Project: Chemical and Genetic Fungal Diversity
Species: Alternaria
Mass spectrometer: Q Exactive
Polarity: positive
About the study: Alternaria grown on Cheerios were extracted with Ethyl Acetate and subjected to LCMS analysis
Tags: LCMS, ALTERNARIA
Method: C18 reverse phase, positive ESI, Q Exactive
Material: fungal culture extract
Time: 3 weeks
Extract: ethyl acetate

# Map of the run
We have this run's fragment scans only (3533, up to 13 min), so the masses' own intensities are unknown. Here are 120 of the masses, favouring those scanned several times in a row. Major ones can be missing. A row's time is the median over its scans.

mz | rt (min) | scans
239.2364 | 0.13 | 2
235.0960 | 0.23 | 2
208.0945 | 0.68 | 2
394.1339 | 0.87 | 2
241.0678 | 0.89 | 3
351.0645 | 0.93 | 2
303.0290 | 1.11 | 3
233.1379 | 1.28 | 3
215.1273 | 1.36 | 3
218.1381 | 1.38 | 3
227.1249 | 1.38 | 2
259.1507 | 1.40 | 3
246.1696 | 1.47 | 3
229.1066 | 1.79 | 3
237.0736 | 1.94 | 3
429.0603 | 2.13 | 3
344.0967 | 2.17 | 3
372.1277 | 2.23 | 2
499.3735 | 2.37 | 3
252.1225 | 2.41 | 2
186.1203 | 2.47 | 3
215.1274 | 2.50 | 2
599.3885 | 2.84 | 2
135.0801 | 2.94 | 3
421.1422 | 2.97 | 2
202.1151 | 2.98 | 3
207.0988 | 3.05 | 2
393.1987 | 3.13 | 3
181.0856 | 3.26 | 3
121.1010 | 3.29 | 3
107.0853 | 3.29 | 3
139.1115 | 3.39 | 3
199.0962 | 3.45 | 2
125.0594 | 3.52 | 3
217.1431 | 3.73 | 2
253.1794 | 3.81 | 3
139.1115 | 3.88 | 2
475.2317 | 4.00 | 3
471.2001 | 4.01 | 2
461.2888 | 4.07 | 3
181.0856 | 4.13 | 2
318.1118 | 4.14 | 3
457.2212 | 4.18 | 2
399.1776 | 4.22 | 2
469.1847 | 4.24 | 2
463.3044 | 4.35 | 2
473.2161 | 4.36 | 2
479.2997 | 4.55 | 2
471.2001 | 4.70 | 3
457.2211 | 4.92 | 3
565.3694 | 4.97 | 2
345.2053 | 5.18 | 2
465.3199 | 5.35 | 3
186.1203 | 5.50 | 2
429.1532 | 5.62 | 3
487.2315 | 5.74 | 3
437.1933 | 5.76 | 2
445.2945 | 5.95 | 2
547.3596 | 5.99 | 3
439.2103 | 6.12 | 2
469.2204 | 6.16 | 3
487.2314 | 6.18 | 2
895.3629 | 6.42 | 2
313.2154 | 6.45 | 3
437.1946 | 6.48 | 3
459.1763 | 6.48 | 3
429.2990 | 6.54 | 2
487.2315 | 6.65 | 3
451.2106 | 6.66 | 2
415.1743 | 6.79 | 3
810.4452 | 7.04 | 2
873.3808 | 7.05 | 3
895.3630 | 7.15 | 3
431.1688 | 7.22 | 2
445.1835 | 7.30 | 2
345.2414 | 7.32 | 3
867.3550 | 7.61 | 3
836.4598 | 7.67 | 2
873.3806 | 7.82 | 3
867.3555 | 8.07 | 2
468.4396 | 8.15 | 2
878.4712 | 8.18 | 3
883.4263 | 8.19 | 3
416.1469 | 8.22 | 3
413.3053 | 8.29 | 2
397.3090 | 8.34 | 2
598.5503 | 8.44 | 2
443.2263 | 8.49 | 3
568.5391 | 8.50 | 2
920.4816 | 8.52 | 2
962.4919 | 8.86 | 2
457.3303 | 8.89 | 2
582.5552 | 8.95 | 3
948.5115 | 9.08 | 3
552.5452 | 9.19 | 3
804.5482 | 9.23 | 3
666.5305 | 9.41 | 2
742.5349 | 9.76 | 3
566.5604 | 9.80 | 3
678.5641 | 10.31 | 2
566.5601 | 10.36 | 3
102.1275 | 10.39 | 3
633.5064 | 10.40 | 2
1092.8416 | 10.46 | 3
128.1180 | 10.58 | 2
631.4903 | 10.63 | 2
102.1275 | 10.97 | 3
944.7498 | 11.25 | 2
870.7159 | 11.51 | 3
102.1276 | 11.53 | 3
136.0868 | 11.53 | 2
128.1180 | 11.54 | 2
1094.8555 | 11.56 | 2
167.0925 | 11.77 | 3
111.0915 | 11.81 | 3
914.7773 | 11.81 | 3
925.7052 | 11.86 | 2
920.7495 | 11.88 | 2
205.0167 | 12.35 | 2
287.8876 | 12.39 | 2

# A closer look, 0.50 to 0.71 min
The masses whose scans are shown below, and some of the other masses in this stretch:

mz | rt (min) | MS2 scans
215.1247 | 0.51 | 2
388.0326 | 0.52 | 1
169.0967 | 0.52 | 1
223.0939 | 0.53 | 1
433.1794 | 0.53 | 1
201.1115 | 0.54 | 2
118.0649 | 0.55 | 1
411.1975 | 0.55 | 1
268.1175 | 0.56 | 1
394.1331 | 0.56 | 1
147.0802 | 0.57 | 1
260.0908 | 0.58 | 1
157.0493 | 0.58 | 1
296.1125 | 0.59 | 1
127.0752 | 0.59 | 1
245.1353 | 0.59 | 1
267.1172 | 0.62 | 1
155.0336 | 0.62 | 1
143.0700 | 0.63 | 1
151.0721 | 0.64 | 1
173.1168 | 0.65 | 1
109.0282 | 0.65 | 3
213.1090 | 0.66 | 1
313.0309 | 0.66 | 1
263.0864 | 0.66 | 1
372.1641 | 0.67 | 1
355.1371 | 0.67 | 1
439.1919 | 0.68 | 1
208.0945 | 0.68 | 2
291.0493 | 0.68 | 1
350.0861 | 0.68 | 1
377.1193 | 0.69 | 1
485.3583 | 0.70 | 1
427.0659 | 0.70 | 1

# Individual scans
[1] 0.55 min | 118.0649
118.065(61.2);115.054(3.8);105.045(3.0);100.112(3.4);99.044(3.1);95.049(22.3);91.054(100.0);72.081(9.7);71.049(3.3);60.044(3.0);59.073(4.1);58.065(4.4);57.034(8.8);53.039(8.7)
Ion formula C8H8N+; adduct and structure open. Estimated probability 1.00.
Assigned peaks:
- 118.065: C8H8N+ precursor
- 91.054: C7H7+ (HCN lost)
- 53.039: C4H5+ (C4H3N lost)

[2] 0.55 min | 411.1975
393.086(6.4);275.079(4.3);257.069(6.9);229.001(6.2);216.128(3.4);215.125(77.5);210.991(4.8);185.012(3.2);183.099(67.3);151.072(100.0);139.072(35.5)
Not annotated.

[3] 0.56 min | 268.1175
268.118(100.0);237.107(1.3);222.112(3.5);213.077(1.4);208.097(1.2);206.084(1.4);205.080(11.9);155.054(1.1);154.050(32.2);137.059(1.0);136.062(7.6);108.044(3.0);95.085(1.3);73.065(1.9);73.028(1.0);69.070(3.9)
Ion formula C13H18NO5+; adduct and structure open. Another ion of the same compound would help confirm this. Estimated probability 0.93.
Assigned peaks:
- 268.118: C13H18NO5+ precursor
- 222.112: C12H16NO3+ (CH2O2 lost)
- 154.050: C7H8NO3+ (C6H10O2 lost)
- 73.065: C4H9O+ (C9H9NO4 lost)
- 69.070: C5H9+ (C8H9NO5 lost)

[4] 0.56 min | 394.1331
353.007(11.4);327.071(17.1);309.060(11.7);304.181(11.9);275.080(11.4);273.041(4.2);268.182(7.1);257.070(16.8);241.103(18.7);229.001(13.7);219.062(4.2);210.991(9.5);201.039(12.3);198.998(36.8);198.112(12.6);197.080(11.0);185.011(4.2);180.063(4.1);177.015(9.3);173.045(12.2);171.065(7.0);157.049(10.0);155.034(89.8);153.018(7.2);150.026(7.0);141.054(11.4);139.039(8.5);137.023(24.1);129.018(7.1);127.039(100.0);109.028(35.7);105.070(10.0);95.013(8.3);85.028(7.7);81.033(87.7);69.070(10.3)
C15H24NO11+; most likely C15H20O11 as [M+NH4]+. No structure assigned. Estimated probability 0.94.
Assigned peaks:
- 327.071: C14H15O9+
- 309.060: C14H13O8+
- 201.039: C8H9O6+ (C7H15NO5 lost)
- 198.112: C10H16NO3+ (C5H8O8 lost)
- 197.080: C10H13O4+ (C5H11NO7 lost)
- 173.045: C7H9O5+
- 171.065: C8H11O4+
- 157.049: C7H9O4+
- 155.034: C7H7O4+
- 153.018: C7H5O4+
- 141.054: C7H9O3+
- 139.039: C7H7O3+
- 137.023: C7H5O3+
- 129.018: C5H5O4+
- 127.039: C6H7O3+
- 109.028: C6H5O2+
- 105.070: C8H9+
- 95.013: C5H3O2+
- 85.028: C4H5O2+
- 81.033: C5H5O+
- 69.070: C5H9+

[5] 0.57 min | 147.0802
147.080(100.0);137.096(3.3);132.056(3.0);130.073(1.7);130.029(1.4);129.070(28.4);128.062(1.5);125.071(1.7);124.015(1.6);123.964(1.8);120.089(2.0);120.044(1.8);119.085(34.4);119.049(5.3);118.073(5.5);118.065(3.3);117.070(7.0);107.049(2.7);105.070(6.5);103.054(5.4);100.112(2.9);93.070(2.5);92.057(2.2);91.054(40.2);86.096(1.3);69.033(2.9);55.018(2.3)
Ion formula C10H11O+; adduct and structure open. Estimated probability 1.00.
Assigned peaks:
- 147.080: C10H11O+ precursor
- 129.070: C10H9+ (H2O lost)
- 119.085: C9H11+ (CO lost)
- 119.049: C8H7O+ (C2H4 lost)
- 117.070: C9H9+ (CH2O lost)
- 107.049: C7H7O+ (C3H4 lost)
- 105.070: C8H9+ (C2H2O lost)
- 103.054: C8H7+ (C2H4O lost)
- 93.070: C7H9+ (C3H2O lost)
- 91.054: C7H7+ (C3H4O lost)
- 69.033: C4H5O+ (C6H6 lost)
- 55.018: C3H3O+ (C7H8 lost)

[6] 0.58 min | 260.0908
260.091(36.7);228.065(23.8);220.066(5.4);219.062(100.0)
Best ion formula, uncertain: C14H14NO4+. This scan alone may not settle the call. Some main peaks are unassigned, so the spectrum may be mixed.

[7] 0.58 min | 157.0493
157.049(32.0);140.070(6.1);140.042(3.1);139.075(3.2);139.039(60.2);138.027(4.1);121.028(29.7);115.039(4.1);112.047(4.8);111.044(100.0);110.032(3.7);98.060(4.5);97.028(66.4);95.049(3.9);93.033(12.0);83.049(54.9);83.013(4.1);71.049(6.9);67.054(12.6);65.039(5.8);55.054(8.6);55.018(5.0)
C7H9O4+; most likely C7H8O4 as [M+H]+. No structure assigned. Estimated probability 0.90.
Assigned peaks:
- 157.049: C7H9O4+ precursor
- 139.039: C7H7O3+ (H2O lost)
- 121.028: C7H5O2+ (2 H2O lost)
- 115.039: C5H7O3+ (C2H2O lost)
- 111.044: C6H7O2+ (CH2O2 lost)
- 97.028: C5H5O2+ (C2H4O2 lost)
- 93.033: C6H5O+ (CH2O2 + H2O lost)
- 83.049: C5H7O+ (C2H2O3 lost)
- 83.013: C4H3O2+ (C3H6O2 lost)
- 71.049: C4H7O+ (C3H2O3 lost)
- 67.054: C5H7+ (C2H2O4 lost)
- 65.039: C5H5+ (C2H4O4 lost)
- 55.054: C4H7+ (C3H2O4 lost)
- 55.018: C3H3O+ (C4H6O3 lost)

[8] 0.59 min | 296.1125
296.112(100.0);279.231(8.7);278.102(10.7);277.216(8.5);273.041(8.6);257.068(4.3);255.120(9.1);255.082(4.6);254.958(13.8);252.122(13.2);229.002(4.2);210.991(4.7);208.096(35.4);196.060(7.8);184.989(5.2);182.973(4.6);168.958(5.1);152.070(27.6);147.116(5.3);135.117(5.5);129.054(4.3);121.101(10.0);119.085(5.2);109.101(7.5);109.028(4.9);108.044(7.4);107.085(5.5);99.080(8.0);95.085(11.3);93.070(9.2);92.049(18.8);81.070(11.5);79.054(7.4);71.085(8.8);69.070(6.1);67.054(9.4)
Best ion formula, uncertain: C14H18NO6+. Estimated probability 0.83.
Assigned peaks:
- 296.112: C14H18NO6+ precursor
- 278.102: C14H16NO5+ (H2O lost)
- 252.122: C13H18NO4+ (CO2 lost)
- 208.096: C11H14NO3+ (C3H4O3 lost)
- 196.060: C9H10NO4+ (C5H8O2 lost)
- 152.070: C8H10NO2+ (C6H8O4 lost)
- 147.116: C11H15+ (C3H3NO6 lost)
- 135.117: C10H15+ (C4H3NO6 lost)
- 129.054: C6H9O3+ (C8H9NO3 lost)
- 119.085: C9H11+ (C5H7NO6 lost)
- 109.101: C8H13+ (C6H5NO6 lost)
- 109.028: C6H5O2+ (C8H13NO4 lost)
- 108.044: C6H6NO+ (C8H12O5 lost)
- 107.085: C8H11+ (C6H7NO6 lost)
- 99.080: C6H11O+ (C8H7NO5 lost)
- 95.085: C7H11+
- 93.070: C7H9+
- 92.049: C6H6N+
- 81.070: C6H9+
- 79.054: C6H7+
- 71.085: C5H11+
- 69.070: C5H9+
- 67.054: C5H7+

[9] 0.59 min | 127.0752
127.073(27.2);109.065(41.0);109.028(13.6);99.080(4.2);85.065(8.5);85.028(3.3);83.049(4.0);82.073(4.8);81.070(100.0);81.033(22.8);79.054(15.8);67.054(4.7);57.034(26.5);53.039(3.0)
Ion formula C7H11O2+; adduct and structure open. Estimated probability 1.00.
Assigned peaks:
- 109.065: C7H9O+ (H2O lost)
- 99.080: C6H11O+ (CO lost)
- 85.065: C5H9O+ (C2H2O lost)
- 81.070: C6H9+ (CH2O2 lost)
- 81.033: C5H5O+ (C2H6O lost)
- 79.054: C6H7+ (CH4O2 lost)
- 67.054: C5H7+ (C2H4O2 lost)
- 57.034: C3H5O+ (C4H6O lost)

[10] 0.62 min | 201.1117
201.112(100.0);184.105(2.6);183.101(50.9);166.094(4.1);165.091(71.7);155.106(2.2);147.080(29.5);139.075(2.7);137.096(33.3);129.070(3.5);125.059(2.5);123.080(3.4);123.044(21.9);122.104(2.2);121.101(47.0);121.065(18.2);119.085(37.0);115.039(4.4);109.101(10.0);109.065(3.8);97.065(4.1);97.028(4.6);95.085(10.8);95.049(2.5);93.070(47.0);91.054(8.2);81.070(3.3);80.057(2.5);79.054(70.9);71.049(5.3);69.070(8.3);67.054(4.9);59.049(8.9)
Ion formula C10H17O4+; adduct and structure open. Estimated probability 1.00.
Assigned peaks:
- 201.112: C10H17O4+ precursor
- 183.101: C10H15O3+ (H2O lost)
- 165.091: C10H13O2+ (2 H2O lost)
- 147.080: C10H11O+ (3 H2O lost)
- 137.096: C9H13O+ (CH2O2 + H2O lost)
- 129.070: C10H9+
- 123.080: C8H11O+ (C2H6O3 lost)
- 123.044: C7H7O2+
- 121.065: C8H9O+
- 119.085: C9H11+
- 115.039: C5H7O3+ (C5H10O lost)
- 109.101: C8H13+ (C2H4O4 lost)
- 109.065: C7H9O+ (C3H8O3 lost)
- 97.065: C6H9O+ (C4H8O3 lost)
- 97.028: C5H5O2+ (C5H12O2 lost)
- 95.085: C7H11+ (C3H6O4 lost)
- 93.070: C7H9+ (C3H8O4 lost)
- 91.054: C7H7+
- 81.070: C6H9+ (C4H8O4 lost)
- 79.054: C6H7+ (C4H10O4 lost)
- 71.049: C4H7O+ (C6H10O3 lost)
- 69.070: C5H9+ (C5H8O4 lost)
- 67.054: C5H7+ (C5H10O4 lost)
- 59.049: C3H7O+ (C7H10O3 lost)

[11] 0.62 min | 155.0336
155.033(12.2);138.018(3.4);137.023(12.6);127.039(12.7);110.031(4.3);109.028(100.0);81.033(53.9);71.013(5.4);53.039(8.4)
Ion formula C7H7O4+; adduct and structure open. Estimated probability 1.00.
Assigned peaks:
- 155.033: C7H7O4+ precursor
- 137.023: C7H5O3+ (H2O lost)
- 127.039: C6H7O3+ (CO lost)
- 109.028: C6H5O2+ (CH2O2 lost)
- 81.033: C5H5O+ (C2H2O3 lost)
- 71.013: C3H3O2+ (C4H4O2 lost)
- 53.039: C4H5+ (C3H2O4 lost)

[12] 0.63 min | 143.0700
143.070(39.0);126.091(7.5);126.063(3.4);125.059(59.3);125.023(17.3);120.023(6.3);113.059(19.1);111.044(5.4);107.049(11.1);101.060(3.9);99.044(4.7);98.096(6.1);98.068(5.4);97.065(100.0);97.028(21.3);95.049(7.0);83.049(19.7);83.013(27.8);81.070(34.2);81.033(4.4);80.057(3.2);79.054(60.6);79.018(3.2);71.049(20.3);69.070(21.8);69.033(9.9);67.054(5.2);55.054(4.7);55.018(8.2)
C7H11O3+; most likely C7H10O3 as [M+H]+. No structure assigned. Estimated probability 0.84.
Assigned peaks:
- 143.070: C7H11O3+ precursor
- 125.059: C7H9O2+ (H2O lost)
- 113.059: C6H9O2+ (CH2O lost)
- 111.044: C6H7O2+ (CH4O lost)
- 107.049: C7H7O+ (2 H2O lost)
- 99.044: C5H7O2+ (C2H4O lost)
- 97.065: C6H9O+ (CH2O2 lost)
- 97.028: C5H5O2+ (C2H6O lost)
- 95.049: C6H7O+ (CH4O2 lost)
- 83.049: C5H7O+ (C2H4O2 lost)
- 83.013: C4H3O2+ (C3H8O lost)
- 81.070: C6H9+ (CH2O3 lost)
- 81.033: C5H5O+ (C2H6O2 lost)
- 79.054: C6H7+ (CH2O2 + H2O lost)
- 71.049: C4H7O+ (C3H4O2 lost)
- 69.070: C5H9+ (C2H2O3 lost)
- 69.033: C4H5O+ (C3H6O2 lost)
- 67.054: C5H7+ (C2H4O3 lost)
- 55.054: C4H7+ (C3H4O3 lost)
- 55.018: C3H3O+ (C4H8O2 lost)

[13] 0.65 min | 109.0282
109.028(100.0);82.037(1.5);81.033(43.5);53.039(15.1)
Ion formula C6H5O2+; adduct and structure open. Estimated probability 1.00.
Assigned peaks:
- 109.028: C6H5O2+ precursor
- 81.033: C5H5O+ (CO lost)
- 53.039: C4H5+ (C2O2 lost)

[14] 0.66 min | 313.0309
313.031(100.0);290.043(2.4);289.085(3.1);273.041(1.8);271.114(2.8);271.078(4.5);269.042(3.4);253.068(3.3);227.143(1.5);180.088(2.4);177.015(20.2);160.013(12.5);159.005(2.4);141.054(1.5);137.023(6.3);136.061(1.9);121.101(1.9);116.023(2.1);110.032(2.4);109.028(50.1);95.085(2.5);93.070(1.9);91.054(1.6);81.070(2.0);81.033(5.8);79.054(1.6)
C14H10NaO7+; most likely C14H10O7 as [M+Na]+. No structure assigned. Estimated probability 0.72.
Assigned peaks:
- 313.031: C14H10NaO7+ precursor
- 269.042: C13H10NaO5+ (CO2 lost)
- 177.015: C7H6NaO4+ (C7H4O3 lost)
- 160.013: C7H5NaO3+•
- 159.005: C7H4NaO3+ (C7H6O4 lost)
- 137.023: C7H5O3+ (C7H5NaO4 lost)
- 109.028: C6H5O2+
- 81.033: C5H5O+

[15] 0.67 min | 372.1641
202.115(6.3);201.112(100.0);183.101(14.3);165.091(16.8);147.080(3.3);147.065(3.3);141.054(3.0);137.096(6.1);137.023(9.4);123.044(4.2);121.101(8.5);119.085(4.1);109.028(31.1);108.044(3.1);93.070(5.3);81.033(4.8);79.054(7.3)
C17H26NO8+; most likely C17H22O8 as [M+NH4]+. No structure assigned. Estimated probability 0.78.
Assigned peaks:
- 201.112: C10H17O4+ (C7H9NO4 lost)
- 183.101: C10H15O3+ (C7H11NO5 lost)
- 165.091: C10H13O2+
- 137.096: C9H13O+
- 137.023: C7H5O3+
- 123.044: C7H7O2+
- 119.085: C9H11+
- 109.028: C6H5O2+
- 93.070: C7H9+
- 81.033: C5H5O+
- 79.054: C6H7+

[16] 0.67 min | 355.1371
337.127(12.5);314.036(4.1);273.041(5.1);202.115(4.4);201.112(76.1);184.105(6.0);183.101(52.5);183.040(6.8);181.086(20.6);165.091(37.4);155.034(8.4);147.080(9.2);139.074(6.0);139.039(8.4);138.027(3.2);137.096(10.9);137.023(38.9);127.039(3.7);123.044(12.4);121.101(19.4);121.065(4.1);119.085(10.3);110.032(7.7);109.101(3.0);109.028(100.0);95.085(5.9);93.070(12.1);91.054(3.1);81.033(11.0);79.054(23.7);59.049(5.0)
Appears at about the same time as scan 15, and together they fit one molecule, C17H22O8, as [M+NH4]+ there and [M+H]+ here. From this scan alone: Precursor loses H2O to 337.127. Ranked ion formulas (unconfirmed): C17H23O8+, score 0.81. Top candidate: [M+H]+ of C17H22O8. If C17H23O8+: assigned ions: 337.127 C17H21O7+, 201.112 C10H17O4+, 183.101 C10H15O3+, 181.086 C10H13O3+, 165.091 C10H13O2+, 155.034 C7H7O4+, 147.080 C10H11O+, 139.039 C7H7O3+, 137.096 C9H13O+, 137.023 C7H5O3+, 123.044 C7H7O2+, 121.065 C8H9O+, 119.085 C9H11+, 109.028 C6H5O2+, 95.085 C7H11+, 93.070 C7H9+, 81.033 C5H5O+, 79.054 C6H7+, 59.049 C3H7O+.

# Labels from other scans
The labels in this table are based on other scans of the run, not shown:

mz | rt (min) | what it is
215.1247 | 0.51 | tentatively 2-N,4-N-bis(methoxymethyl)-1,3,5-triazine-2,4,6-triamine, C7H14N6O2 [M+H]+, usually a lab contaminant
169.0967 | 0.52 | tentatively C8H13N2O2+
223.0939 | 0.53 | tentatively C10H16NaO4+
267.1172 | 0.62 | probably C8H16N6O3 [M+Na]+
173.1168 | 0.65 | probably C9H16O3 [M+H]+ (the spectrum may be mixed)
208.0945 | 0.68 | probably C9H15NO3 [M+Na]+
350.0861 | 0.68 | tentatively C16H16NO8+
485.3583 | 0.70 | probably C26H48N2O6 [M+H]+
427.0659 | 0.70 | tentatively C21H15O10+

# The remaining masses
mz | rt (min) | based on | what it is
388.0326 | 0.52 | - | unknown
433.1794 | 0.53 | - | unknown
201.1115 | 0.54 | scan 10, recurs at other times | C10H17O4+ (perhaps background, or a peak's tail)
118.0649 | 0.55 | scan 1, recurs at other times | C8H8N+ (perhaps background, or a peak's tail)
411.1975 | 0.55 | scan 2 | unknown
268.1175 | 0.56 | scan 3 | probably C13H18NO5+
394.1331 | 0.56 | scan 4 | probably C15H20O11 [M+NH4]+
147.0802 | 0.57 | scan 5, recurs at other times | C10H11O+ (perhaps background, or a peak's tail)
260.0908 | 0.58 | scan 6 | tentatively C14H14NO4+ (the spectrum may be mixed)
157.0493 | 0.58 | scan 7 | probably C7H8O4 [M+H]+
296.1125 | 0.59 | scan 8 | tentatively C14H18NO6+
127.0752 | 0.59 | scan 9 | C7H11O2+
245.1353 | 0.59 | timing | probably [M+H]+ of the molecule that gives 267.1172 (C8H16N6O3)
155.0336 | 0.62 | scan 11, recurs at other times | C7H7O4+ (perhaps background, or a peak's tail)
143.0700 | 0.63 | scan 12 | probably C7H10O3 [M+H]+
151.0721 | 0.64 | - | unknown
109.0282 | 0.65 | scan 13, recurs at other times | C6H5O2+ (perhaps background, or a peak's tail)
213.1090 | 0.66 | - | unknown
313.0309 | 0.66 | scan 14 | probably C14H10O7 [M+Na]+
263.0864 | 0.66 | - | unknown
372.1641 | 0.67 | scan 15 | probably C17H22O8 [M+NH4]+
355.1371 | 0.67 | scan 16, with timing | probably [M+H]+ of the molecule that gives 372.1641 (C17H22O8)
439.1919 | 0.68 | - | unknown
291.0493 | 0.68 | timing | probably [M+H]+ of the molecule that gives 313.0309 (C14H10O7)
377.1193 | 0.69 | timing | probably [M+Na]+ of the molecule that gives 372.1641 (C17H22O8)

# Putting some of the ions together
- At 0.62 min, 2 masses probably come from one molecule, C8H16N6O3: 267.1172 [M+Na]+ and 245.1353 [M+H]+.
- At 0.66 min, 2 masses probably come from one molecule, C14H10O7: 313.0309 [M+Na]+ and 291.0493 [M+H]+.
- At 0.67 min, 3 masses probably come from one molecule, C17H22O8: 372.1641 [M+NH4]+, 355.1371 [M+H]+ and 377.1193 [M+Na]+.